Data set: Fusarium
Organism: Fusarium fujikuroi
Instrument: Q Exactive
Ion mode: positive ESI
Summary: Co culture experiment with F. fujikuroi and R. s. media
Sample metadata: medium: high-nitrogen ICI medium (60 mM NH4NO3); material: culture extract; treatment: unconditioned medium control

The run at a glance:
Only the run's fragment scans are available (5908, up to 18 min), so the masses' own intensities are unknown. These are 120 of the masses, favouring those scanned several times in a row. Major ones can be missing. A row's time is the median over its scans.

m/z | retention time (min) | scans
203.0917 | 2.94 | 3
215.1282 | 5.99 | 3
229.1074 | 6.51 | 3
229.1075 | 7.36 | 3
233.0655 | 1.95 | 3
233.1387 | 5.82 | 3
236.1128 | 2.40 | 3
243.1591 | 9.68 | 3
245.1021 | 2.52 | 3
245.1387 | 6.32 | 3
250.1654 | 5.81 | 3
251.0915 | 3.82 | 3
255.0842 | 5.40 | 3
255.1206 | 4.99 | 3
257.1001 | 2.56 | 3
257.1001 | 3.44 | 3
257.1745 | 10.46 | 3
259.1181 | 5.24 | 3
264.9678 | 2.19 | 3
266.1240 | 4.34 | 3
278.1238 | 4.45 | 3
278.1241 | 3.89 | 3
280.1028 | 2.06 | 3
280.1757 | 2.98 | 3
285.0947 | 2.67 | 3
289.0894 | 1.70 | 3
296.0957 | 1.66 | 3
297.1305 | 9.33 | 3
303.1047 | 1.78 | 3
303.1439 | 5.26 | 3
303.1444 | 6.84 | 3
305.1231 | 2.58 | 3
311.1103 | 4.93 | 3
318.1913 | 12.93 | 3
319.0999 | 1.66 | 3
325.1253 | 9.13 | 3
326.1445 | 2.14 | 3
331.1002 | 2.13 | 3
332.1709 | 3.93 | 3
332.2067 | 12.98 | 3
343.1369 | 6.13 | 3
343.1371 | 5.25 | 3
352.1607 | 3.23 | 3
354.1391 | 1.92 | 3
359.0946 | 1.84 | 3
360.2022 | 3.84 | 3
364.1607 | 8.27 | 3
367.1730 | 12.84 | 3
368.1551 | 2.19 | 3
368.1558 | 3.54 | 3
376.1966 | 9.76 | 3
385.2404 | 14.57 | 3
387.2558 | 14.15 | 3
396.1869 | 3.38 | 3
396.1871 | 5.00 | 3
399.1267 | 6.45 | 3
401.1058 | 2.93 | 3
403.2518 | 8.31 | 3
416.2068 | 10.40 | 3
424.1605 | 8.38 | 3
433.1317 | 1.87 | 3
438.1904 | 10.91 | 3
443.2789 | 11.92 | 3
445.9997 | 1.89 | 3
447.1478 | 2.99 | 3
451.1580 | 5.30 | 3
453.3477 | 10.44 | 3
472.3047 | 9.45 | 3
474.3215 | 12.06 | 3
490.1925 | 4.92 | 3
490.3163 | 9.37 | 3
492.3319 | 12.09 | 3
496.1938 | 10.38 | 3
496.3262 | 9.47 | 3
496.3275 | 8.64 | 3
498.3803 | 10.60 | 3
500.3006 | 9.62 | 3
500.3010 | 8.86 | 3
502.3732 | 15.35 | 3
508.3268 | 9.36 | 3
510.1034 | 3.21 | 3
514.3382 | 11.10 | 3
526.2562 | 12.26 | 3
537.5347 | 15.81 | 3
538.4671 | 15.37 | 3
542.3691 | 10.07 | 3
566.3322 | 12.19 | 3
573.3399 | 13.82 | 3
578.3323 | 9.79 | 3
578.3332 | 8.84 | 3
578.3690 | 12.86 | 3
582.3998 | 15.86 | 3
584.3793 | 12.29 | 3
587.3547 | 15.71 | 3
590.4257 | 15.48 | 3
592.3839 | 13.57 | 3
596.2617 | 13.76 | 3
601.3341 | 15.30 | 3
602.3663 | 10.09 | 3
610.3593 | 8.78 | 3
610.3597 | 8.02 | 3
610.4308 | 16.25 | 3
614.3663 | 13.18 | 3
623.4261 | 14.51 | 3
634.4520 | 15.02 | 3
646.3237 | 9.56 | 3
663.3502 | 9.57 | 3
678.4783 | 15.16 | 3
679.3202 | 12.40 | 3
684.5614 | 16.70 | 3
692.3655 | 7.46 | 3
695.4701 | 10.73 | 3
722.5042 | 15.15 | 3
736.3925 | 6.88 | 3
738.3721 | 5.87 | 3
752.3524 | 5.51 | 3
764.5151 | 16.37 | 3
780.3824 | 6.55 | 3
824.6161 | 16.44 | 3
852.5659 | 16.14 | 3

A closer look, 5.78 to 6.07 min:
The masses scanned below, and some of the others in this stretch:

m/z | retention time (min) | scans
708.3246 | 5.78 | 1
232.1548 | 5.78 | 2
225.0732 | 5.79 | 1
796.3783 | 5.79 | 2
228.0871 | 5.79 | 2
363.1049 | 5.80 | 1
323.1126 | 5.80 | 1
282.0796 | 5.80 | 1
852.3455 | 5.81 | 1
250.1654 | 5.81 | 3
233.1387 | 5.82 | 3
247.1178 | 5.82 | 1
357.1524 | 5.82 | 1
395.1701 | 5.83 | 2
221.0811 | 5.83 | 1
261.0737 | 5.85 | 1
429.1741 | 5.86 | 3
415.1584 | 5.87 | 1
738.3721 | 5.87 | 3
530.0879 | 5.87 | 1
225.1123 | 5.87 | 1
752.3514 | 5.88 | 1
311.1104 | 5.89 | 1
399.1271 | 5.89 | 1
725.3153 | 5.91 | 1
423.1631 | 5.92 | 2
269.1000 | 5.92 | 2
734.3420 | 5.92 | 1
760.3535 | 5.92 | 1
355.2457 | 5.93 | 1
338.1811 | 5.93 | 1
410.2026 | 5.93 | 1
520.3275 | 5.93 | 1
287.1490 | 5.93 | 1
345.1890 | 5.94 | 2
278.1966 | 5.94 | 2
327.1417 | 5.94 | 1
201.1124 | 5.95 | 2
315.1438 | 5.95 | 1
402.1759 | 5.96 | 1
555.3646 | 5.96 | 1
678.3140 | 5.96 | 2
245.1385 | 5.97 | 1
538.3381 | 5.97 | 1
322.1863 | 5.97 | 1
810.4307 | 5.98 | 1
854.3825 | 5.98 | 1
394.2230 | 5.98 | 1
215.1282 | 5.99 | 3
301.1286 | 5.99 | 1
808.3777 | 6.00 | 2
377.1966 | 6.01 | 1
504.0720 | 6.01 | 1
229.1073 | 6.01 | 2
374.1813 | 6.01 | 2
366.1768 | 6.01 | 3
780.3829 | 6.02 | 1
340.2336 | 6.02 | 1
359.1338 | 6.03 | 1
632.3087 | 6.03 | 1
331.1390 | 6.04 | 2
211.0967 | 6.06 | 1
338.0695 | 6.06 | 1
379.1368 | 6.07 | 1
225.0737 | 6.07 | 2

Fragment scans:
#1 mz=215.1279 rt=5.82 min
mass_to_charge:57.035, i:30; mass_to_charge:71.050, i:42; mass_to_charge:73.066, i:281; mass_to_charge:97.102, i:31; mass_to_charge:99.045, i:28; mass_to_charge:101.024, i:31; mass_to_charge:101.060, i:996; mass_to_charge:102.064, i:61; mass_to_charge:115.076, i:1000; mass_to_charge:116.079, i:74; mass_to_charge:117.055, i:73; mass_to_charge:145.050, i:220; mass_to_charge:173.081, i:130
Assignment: Ion formula probably C11H19O4+. (p = 0.53).
Peak assignments:
- 71.050: C4H7O+
- 73.066: C4H9O+
- 101.060: C5H9O2+
- 115.076: C6H11O2+
- 117.055: C5H9O3+ (C6H10O lost)
- 145.050: C6H9O4+ (C5H10 lost)
- 173.081: C8H13O4+ (C3H6 lost)

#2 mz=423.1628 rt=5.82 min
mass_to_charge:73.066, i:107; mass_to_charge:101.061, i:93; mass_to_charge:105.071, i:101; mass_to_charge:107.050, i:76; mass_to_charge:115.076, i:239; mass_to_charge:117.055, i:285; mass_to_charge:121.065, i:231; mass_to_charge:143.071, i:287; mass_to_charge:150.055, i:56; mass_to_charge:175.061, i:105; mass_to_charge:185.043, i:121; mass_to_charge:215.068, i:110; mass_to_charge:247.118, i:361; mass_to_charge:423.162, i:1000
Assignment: Fragments with one fitting formula: 121.065 C8H9O+, 117.055 C5H9O3+, 107.050 C7H7O+, 105.071 C8H9+, 101.061 C5H9O2+, 73.066 C4H9O+.

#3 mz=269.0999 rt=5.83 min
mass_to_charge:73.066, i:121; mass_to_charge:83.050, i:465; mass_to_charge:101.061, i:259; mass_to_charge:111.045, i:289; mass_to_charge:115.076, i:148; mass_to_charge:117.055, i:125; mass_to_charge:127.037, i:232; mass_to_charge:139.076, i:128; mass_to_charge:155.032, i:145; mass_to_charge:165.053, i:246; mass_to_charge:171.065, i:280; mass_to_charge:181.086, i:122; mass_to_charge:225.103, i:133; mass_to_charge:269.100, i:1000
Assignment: Fragments with one fitting formula: 117.055 C5H9O3+, 115.076 C6H11O2+, 111.045 C6H7O2+, 101.061 C5H9O2+, 83.050 C5H7O+, 73.066 C4H9O+.

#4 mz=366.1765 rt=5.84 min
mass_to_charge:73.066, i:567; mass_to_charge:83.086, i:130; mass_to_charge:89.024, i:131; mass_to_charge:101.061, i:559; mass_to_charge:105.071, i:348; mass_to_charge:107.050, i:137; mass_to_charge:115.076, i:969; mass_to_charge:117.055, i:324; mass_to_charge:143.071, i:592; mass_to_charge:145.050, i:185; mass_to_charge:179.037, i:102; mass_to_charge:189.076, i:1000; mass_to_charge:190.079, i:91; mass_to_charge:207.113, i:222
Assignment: Fragments with one fitting formula: 117.055 C5H9O3+, 115.076 C6H11O2+, 107.050 C7H7O+, 105.071 C8H9+, 101.061 C5H9O2+, 89.024 C3H5O3+, 83.086 C6H11+, 73.066 C4H9O+.

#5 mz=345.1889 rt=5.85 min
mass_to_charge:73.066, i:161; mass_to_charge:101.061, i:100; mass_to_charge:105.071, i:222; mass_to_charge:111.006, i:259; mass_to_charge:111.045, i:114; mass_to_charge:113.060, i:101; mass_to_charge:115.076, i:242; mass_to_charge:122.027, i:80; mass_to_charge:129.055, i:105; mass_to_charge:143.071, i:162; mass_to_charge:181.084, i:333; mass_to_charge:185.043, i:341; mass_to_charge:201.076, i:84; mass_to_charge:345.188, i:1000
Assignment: Fragments with one fitting formula: 129.055 C6H9O3+, 111.045 C6H7O2+, 105.071 C8H9+, 101.061 C5H9O2+, 73.066 C4H9O+.

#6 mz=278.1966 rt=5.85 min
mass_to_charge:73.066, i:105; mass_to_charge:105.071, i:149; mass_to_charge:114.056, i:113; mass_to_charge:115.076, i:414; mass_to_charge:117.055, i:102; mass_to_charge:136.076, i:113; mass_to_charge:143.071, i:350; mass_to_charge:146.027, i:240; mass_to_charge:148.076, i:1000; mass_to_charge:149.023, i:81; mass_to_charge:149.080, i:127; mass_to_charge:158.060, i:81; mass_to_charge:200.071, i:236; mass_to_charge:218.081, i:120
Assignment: Fragments with one fitting formula: 117.055 C5H9O3+, 73.066 C4H9O+. Ranked ion formulas (unconfirmed): C13H28NO5+, score 0.27.

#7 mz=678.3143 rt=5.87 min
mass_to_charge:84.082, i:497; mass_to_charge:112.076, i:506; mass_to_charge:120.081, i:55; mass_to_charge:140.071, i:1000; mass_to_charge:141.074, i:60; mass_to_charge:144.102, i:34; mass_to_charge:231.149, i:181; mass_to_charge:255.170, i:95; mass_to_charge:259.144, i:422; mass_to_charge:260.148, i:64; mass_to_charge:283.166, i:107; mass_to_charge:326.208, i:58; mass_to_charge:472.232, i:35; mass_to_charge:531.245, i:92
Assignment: Fragments with one fitting formula: 120.081 C8H10N+, 112.076 C6H10NO+, 84.082 C5H10N+.

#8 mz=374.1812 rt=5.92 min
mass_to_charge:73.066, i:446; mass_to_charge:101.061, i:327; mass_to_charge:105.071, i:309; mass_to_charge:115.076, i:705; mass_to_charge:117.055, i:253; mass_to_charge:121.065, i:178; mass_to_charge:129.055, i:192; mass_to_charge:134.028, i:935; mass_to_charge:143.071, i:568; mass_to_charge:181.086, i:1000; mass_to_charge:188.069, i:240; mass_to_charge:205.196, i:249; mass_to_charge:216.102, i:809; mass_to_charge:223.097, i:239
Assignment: Fragments with one fitting formula: 129.055 C6H9O3+, 117.055 C5H9O3+, 105.071 C8H9+, 101.061 C5H9O2+, 73.066 C4H9O+.

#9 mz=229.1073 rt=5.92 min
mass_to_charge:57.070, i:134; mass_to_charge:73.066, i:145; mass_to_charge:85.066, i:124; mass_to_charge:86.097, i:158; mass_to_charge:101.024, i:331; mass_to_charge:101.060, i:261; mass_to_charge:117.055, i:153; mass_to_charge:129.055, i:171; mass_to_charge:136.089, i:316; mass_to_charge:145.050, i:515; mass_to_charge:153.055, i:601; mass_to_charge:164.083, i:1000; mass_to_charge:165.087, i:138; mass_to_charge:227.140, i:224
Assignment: Fragments with one fitting formula: 117.055 C5H9O3+, 101.060 C5H9O2+, 101.024 C4H5O3+, 86.097 C5H12N+, 85.066 C5H9O+, 73.066 C4H9O+, 57.070 C4H9+.

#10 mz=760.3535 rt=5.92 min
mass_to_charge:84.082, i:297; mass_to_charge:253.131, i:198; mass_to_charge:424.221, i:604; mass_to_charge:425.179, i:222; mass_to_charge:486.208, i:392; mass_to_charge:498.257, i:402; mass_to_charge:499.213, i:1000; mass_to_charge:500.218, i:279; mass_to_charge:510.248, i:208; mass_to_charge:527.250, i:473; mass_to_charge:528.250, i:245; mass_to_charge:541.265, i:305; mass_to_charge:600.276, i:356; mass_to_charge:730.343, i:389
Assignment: Precursor loses CH2O to 730.343. Fragments with one fitting formula: 84.082 C5H10N+.

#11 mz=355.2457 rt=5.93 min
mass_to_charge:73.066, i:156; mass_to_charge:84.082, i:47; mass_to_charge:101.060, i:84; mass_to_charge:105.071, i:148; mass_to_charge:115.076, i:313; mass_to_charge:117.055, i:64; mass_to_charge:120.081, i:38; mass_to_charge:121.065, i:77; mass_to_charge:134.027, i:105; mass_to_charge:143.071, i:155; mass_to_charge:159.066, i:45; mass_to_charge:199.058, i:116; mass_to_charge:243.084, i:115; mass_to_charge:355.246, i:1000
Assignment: Fragments with one fitting formula: 121.065 C8H9O+, 120.081 C8H10N+, 117.055 C5H9O3+, 105.071 C8H9+, 101.060 C5H9O2+, 84.082 C5H10N+, 73.066 C4H9O+.

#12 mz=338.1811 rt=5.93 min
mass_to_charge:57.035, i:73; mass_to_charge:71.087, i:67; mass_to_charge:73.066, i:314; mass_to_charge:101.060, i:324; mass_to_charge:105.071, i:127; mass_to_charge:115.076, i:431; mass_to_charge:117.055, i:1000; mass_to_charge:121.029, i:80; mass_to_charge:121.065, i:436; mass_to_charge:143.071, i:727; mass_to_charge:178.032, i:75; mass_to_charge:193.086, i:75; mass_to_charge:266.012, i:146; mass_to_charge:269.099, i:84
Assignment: Ranked ion formulas (unconfirmed): C14H28NO8+, score 0.81. If right, neutral C14H24O8, [M+NH4]+. If C14H28NO8+: fragments: 193.086 C11H13O3+, 121.065 C8H9O+, 121.029 C7H5O2+, 117.055 C5H9O3+, 115.076 C6H11O2+, 105.071 C8H9+, 101.060 C5H9O2+, 73.066 C4H9O+, 71.087 C5H11+, 57.035 C3H5O+.

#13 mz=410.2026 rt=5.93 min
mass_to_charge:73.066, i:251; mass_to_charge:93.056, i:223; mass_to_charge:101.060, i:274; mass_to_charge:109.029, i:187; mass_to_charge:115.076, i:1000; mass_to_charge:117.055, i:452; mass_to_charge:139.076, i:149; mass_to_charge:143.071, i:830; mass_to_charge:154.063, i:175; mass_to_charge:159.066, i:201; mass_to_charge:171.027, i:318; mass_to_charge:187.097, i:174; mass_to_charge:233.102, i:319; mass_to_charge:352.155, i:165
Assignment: Ranked ion formulas (unconfirmed): C17H32NO10+, score 0.73. If C17H32NO10+: assigned ions: 233.102 C10H17O6+, 187.097 C9H15O4+, 159.066 C7H11O4+, 139.076 C8H11O2+, 117.055 C5H9O3+, 115.076 C6H11O2+, 109.029 C6H5O2+, 101.060 C5H9O2+, 93.056 C3H9O3+, 73.066 C4H9O+.

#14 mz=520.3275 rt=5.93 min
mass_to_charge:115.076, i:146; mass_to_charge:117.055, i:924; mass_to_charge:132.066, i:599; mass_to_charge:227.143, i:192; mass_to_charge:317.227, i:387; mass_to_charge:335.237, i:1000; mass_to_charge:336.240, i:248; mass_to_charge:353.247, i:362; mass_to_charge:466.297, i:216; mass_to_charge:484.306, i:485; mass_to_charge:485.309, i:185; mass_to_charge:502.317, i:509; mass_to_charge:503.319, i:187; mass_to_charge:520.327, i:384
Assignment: Ion formula probably C29H46NO7+. Another ion of the same compound would help confirm this. (p = 0.85).
Peak assignments:
- 115.076: C6H11O2+
- 117.055: C5H9O3+
- 132.066: C5H10NO3+
- 227.143: C16H19O+
- 353.247: C24H33O2+
- 466.297: C29H40NO4+ (3 H2O lost)
- 484.306: C29H42NO5+ (2 H2O lost)
- 502.317: C29H44NO6+ (H2O lost)
- 520.327: precursor

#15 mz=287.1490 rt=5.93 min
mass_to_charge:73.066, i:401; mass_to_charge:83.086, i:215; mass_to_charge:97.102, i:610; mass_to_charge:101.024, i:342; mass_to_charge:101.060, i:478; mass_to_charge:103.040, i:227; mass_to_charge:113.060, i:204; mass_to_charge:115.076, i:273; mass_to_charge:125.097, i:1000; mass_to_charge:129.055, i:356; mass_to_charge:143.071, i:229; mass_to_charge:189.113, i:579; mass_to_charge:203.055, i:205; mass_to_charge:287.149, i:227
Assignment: Ion formula probably C14H23O6+. This scan alone may not settle the call. (p = 0.59).
Peak assignments:
- 73.066: C4H9O+
- 83.086: C6H11+
- 97.102: C7H13+
- 101.024: C4H5O3+
- 101.060: C5H9O2+
- 103.040: C4H7O3+
- 113.060: C6H9O2+
- 115.076: C6H11O2+
- 125.097: C8H13O+
- 129.055: C6H9O3+
- 189.113: C9H17O4+ (C5H6O2 lost)
- 203.055: C8H11O6+ (C6H12 lost)
- 287.149: precursor

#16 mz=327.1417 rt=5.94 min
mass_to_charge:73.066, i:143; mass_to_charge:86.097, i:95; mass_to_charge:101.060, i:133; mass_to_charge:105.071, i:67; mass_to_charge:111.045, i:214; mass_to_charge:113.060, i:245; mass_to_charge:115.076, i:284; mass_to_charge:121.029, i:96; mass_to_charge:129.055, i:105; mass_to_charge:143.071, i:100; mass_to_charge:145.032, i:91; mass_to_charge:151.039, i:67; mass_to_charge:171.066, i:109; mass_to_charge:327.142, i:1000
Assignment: Fragments with one fitting formula: 129.055 C6H9O3+, 115.076 C6H11O2+, 113.060 C6H9O2+, 111.045 C6H7O2+, 105.071 C8H9+, 101.060 C5H9O2+, 86.097 C5H12N+, 73.066 C4H9O+.

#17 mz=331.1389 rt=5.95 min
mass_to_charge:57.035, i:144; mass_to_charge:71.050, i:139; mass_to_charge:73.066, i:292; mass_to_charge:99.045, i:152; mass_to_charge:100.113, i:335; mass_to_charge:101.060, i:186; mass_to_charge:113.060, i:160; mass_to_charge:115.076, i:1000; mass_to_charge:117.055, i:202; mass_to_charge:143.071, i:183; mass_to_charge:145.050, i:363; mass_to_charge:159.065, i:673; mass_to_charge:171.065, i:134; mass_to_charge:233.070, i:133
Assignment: Fragments with one fitting formula: 117.055 C5H9O3+, 115.076 C6H11O2+, 113.060 C6H9O2+, 101.060 C5H9O2+, 100.113 C6H14N+, 99.045 C5H7O2+, 73.066 C4H9O+, 71.050 C4H7O+.

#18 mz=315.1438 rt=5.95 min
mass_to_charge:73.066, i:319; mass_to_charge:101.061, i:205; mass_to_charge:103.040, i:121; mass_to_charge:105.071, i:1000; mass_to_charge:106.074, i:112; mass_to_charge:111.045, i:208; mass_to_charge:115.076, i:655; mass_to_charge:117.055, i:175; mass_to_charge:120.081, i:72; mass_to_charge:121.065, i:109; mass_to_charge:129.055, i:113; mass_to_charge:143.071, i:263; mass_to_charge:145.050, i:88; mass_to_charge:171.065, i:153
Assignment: Ion formula probably C15H23O7+. (p = 0.56).
Peak assignments:
- 73.066: C4H9O+
- 101.061: C5H9O2+
- 103.040: C4H7O3+
- 105.071: C8H9+
- 111.045: C6H7O2+
- 115.076: C6H11O2+
- 117.055: C5H9O3+
- 121.065: C8H9O+
- 129.055: C6H9O3+
- 145.050: C6H9O4+
- 171.065: C8H11O4+

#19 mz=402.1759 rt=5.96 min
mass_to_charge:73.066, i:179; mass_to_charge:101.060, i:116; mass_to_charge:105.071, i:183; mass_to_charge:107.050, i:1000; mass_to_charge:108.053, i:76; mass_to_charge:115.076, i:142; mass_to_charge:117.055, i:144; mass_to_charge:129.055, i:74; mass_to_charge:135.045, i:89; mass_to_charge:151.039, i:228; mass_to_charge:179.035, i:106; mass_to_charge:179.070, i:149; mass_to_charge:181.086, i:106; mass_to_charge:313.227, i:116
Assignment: Ranked ion formulas (unconfirmed): C18H28NO9+, score 0.72. If C18H28NO9+: assigned product ions: 181.086 C10H13O3+, 179.070 C10H11O3+, 179.035 C9H7O4+, 151.039 C8H7O3+, 135.045 C8H7O2+, 129.055 C6H9O3+, 117.055 C5H9O3+, 115.076 C6H11O2+, 107.050 C7H7O+, 105.071 C8H9+, 101.060 C5H9O2+, 73.066 C4H9O+.

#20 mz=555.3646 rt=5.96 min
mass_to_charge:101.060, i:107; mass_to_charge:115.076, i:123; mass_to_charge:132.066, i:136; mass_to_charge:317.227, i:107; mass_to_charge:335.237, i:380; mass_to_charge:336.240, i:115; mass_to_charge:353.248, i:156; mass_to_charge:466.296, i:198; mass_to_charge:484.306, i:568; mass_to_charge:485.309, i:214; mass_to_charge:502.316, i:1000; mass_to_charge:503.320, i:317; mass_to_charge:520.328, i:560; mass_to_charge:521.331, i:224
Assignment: C29H51N2O8+; most likely C29H47NO8 as [M+NH4]+. No structure assigned. (p = 0.94). Class: Steroids and steroid derivatives.
Peak assignments:
- 101.060: C5H9O2+
- 115.076: C6H11O2+
- 132.066: C5H10NO3+
- 466.296: C29H40NO4+
- 484.306: C29H42NO5+
- 502.316: C29H44NO6+ (2 H2O + NH3 lost)
- 520.328: C29H46NO7+ (H2O + NH3 lost)
Ranked candidates for C29H47NO8 [M+NH4]+:
- 0.16 CC(CCC(=O)NCC(=O)OCC(O)CO)C1CCC2C3C(=O)CC4CC(O)CCC4(C)C3CC(O)C12C (in silico)
- 0.84 something else

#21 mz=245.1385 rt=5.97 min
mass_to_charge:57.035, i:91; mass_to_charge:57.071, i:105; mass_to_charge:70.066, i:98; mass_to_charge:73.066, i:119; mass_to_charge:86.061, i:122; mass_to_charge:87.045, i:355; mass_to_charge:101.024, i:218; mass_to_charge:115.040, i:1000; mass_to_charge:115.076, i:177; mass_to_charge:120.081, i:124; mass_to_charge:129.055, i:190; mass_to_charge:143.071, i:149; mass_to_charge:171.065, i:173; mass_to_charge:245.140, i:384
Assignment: Fragments with one fitting formula: 129.055 C6H9O3+, 120.081 C8H10N+, 115.040 C5H7O3+, 101.024 C4H5O3+, 87.045 C4H7O2+, 86.061 C4H8NO+, 73.066 C4H9O+, 70.066 C4H8N+.

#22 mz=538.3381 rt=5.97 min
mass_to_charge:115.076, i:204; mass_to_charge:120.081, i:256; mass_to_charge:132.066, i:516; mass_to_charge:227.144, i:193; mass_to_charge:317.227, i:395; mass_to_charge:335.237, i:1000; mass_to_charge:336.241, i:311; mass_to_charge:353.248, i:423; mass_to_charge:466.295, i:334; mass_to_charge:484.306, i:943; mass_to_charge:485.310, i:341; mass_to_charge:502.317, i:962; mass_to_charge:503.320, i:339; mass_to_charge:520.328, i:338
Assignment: Comes out with scan 20, and the two masses fit one molecule, C29H47NO8, as [M+NH4]+ there and [M+H]+ here. That would make the ion C29H48NO8+.
Peak assignments:
- 115.076: C6H11O2+
- 120.081: C8H10N+
- 132.066: C5H10NO3+
- 227.144: C16H19O+
- 466.295: C29H40NO4+
- 484.306: C29H42NO5+ (3 H2O lost)
- 502.317: C29H44NO6+ (2 H2O lost)
- 520.328: C29H46NO7+ (H2O lost)

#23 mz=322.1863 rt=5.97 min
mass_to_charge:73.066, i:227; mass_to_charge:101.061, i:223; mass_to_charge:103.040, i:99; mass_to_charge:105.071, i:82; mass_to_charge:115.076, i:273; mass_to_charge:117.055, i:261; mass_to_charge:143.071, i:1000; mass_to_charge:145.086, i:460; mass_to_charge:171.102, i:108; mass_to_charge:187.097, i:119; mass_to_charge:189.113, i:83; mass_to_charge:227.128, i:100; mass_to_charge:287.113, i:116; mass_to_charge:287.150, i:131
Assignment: C14H28NO7+; most likely C14H24O7 as [M+NH4]+. No structure assigned. (p = 0.73).
Peak assignments:
- 73.066: C4H9O+
- 101.061: C5H9O2+
- 103.040: C4H7O3+
- 105.071: C8H9+
- 115.076: C6H11O2+
- 117.055: C5H9O3+
- 145.086: C7H13O3+
- 171.102: C9H15O3+
- 187.097: C9H15O4+
- 189.113: C9H17O4+
- 227.128: C12H19O4+
- 287.150: C14H23O6+ (H2O + NH3 lost)

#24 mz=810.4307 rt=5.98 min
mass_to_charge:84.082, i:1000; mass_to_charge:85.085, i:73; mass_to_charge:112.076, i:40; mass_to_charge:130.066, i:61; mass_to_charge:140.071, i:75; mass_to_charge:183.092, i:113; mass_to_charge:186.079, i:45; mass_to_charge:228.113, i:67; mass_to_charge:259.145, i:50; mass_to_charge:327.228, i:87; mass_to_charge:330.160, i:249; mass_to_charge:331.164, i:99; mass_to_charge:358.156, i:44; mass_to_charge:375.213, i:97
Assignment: Fragments with one fitting formula: 130.066 C9H8N+, 84.082 C5H10N+.

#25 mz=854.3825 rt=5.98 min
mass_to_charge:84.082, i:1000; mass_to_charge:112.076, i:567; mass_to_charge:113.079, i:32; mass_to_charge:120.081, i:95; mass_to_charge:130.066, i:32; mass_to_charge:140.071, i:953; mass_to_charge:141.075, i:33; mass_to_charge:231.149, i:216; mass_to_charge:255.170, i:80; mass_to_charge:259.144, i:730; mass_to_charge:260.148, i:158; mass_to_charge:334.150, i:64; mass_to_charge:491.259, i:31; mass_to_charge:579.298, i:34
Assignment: Fragments with one fitting formula: 120.081 C8H10N+, 112.076 C6H10NO+, 84.082 C5H10N+.

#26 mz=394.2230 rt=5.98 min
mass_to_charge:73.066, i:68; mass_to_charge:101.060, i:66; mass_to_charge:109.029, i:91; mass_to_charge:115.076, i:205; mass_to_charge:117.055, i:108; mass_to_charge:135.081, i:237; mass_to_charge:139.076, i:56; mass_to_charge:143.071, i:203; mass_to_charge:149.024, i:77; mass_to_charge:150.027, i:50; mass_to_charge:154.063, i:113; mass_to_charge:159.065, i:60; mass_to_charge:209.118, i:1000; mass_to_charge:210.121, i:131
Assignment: Likely Bisphenol A bis(2,3-dihydroxypropyl) ether, CC(C)(c1ccc(OCC(O)CO)cc1)c1ccc(OCC(O)CO)cc1 or a close isomer (C21H28O6, [M+NH4]+). (p = 0.81).
Peak assignments:
- 73.066: C4H9O+
- 101.060: C5H9O2+
- 109.029: C6H5O2+
- 115.076: C6H11O2+
- 117.055: C5H9O3+
- 135.081: C9H11O+
- 139.076: C8H11O2+
- 149.024: C8H5O3+
- 154.063: C8H10O3+•
- 159.065: C7H11O4+
- 209.118: C12H17O3+
Ranked candidates for C21H28O6 [M+NH4]+:
- 0.18 Bisphenol A bis(2,3-dihydroxypropyl) ether, CC(C)(c1ccc(OCC(O)CO)cc1)c1ccc(OCC(O)CO)cc1
- 0.82 something else

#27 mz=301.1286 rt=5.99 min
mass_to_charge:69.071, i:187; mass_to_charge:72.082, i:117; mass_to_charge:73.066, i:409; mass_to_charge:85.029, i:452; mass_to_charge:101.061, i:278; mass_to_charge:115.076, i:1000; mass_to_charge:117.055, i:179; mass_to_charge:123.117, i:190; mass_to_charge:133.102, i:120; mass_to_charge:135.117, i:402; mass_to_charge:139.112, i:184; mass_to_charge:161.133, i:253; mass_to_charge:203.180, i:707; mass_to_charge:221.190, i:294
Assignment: Fragments with one fitting formula: 135.117 C10H15+, 133.102 C10H13+, 123.117 C9H15+, 117.055 C5H9O3+, 115.076 C6H11O2+, 101.061 C5H9O2+, 85.029 C4H5O2+, 73.066 C4H9O+, 72.082 C4H10N+, 69.071 C5H9+.

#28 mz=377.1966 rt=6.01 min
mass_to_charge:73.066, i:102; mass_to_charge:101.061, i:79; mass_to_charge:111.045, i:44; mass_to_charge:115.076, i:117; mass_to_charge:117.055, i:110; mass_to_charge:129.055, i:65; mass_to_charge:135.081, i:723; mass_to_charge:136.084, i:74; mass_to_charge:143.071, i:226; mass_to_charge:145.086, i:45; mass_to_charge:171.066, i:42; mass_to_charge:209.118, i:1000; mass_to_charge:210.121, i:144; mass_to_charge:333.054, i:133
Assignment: Appears at about the same time as scan 26, and the two masses fit one molecule, C21H28O6, as [M+NH4]+ there and [M+H]+ here. Tentatively Bisphenol A bis(2,3-dihydroxypropyl) ether, CC(C)(c1ccc(OCC(O)CO)cc1)c1ccc(OCC(O)CO)cc1 (C21H28O6, [M+H]+). (p = 0.51). Class: Benzene and substituted derivatives.
Peak assignments:
- 73.066: C4H9O+
- 101.061: C5H9O2+
- 111.045: C6H7O2+
- 115.076: C6H11O2+
- 117.055: C5H9O3+
- 129.055: C6H9O3+
- 135.081: C9H11O+
- 145.086: C7H13O3+
- 171.066: C8H11O4+
- 209.118: C12H17O3+
Ranked candidates for C21H28O6 [M+H]+:
- 0.51 Bisphenol A bis(2,3-dihydroxypropyl) ether, CC(C)(c1ccc(OCC(O)CO)cc1)c1ccc(OCC(O)CO)cc1
- 0.49 something else

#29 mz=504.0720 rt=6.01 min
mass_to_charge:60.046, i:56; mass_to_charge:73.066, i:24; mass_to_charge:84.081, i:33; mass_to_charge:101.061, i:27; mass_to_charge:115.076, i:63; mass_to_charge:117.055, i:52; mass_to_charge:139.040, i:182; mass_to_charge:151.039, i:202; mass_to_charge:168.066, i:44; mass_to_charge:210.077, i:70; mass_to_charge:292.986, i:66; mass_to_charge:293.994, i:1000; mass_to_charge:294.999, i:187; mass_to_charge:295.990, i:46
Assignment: Fragments with one fitting formula: 117.055 C5H9O3+, 115.076 C6H11O2+.

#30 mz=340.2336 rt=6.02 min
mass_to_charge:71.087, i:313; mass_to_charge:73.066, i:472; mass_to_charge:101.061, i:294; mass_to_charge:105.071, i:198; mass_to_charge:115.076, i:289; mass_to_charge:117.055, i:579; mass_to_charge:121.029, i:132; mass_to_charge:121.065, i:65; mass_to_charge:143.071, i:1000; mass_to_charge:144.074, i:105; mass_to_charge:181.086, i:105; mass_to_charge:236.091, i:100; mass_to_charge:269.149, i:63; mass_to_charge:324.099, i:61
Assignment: Fragments with one fitting formula: 121.065 C8H9O+, 117.055 C5H9O3+, 115.076 C6H11O2+, 105.071 C8H9+, 101.061 C5H9O2+, 73.066 C4H9O+, 71.087 C5H11+. Ranked ion formulas (unconfirmed): C15H34NO7+, score 0.20.

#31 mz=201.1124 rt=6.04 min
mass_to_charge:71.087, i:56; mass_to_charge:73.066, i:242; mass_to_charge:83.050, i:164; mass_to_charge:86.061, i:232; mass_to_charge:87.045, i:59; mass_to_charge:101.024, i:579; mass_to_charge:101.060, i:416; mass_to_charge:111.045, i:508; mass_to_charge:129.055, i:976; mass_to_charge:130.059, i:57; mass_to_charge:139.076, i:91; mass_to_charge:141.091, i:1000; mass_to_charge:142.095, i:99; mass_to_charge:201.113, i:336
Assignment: The ion is C10H17O4+. (p = 0.97).
Peak assignments:
- 71.087: C5H11+
- 73.066: C4H9O+
- 83.050: C5H7O+
- 87.045: C4H7O2+
- 101.024: C4H5O3+
- 101.060: C5H9O2+
- 111.045: C6H7O2+ (C4H10O2 lost)
- 129.055: C6H9O3+ (C4H8O lost)
- 139.076: C8H11O2+ (C2H6O2 lost)
- 141.091: C8H13O2+ (C2H4O2 lost)
- 201.113: precursor

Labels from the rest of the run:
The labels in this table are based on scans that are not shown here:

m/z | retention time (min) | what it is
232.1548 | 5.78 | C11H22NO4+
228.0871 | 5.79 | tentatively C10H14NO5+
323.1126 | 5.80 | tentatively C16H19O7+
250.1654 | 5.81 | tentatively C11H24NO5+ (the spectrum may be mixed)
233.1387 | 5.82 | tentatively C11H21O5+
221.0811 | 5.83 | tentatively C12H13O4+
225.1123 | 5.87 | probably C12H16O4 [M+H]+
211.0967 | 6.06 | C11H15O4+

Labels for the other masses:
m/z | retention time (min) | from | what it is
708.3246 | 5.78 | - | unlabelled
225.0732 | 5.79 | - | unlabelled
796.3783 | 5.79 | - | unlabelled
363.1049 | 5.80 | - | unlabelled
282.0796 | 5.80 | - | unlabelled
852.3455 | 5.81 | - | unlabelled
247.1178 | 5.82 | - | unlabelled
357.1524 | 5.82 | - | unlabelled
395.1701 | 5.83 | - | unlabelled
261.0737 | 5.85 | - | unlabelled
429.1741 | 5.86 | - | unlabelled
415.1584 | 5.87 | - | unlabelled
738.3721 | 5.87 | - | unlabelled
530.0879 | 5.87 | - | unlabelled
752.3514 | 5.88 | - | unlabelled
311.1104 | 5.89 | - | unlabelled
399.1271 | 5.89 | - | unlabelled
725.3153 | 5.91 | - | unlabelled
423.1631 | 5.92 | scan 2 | unlabelled
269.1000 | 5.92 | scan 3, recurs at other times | unlabelled (perhaps background, or a peak's tail)
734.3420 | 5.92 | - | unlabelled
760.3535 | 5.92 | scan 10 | unlabelled
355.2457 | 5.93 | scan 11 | unlabelled
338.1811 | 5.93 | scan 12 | unlabelled
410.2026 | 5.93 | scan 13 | unlabelled
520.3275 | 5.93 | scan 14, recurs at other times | tentatively C29H46NO7+ (perhaps background, or a peak's tail)
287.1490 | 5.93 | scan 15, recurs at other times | tentatively C14H23O6+ (perhaps background, or a peak's tail)
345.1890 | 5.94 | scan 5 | unlabelled
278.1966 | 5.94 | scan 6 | unlabelled
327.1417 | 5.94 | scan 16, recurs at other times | unlabelled (perhaps background, or a peak's tail)
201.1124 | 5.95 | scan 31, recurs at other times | C10H17O4+ (perhaps background, or a peak's tail)
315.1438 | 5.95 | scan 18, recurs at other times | tentatively C15H23O7+ (perhaps background, or a peak's tail)
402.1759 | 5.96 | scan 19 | unlabelled
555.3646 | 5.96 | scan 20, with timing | probably [M+NH4]+ of the molecule that gives 538.3381 (C29H47NO8)
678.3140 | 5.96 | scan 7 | unlabelled
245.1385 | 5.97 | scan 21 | unlabelled
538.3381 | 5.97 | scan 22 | probably C29H47NO8 [M+H]+
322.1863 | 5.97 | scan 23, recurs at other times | probably C14H24O7 [M+NH4]+ (perhaps background, or a peak's tail)
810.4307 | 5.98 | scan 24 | unlabelled
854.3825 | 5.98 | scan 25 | unlabelled
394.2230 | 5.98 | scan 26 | likely Bisphenol A bis(2,3-dihydroxypropyl) ether or an isomer, C21H28O6 [M+NH4]+, usually a lab contaminant
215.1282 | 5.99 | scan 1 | tentatively C11H19O4+
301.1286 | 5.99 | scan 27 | unlabelled
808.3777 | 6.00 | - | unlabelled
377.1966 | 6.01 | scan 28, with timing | probably [M+H]+ of the molecule that gives 394.2230 (likely Bisphenol A bis(2,3-dihydroxypropyl) ether or an isomer), usually a lab contaminant
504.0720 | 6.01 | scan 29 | unlabelled
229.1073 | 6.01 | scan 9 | unlabelled
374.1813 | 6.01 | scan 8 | unlabelled
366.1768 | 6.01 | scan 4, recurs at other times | unlabelled (perhaps background, or a peak's tail)
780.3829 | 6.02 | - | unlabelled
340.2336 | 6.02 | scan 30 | unlabelled
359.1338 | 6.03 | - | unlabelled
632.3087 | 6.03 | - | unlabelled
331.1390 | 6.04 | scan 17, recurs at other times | unlabelled (perhaps background, or a peak's tail)
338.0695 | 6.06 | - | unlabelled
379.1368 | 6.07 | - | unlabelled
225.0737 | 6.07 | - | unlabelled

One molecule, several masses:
- At 5.97 min, 2 masses probably come from one molecule, C29H47NO8: 538.3381 [M+H]+ and 555.3646 [M+NH4]+.
- At 5.98 min, 2 masses probably come from one molecule, likely Bisphenol A bis(2,3-dihydroxypropyl) ether or an isomer (C21H28O6), usually a lab contaminant: 394.2230 [M+NH4]+ and 377.1966 [M+H]+.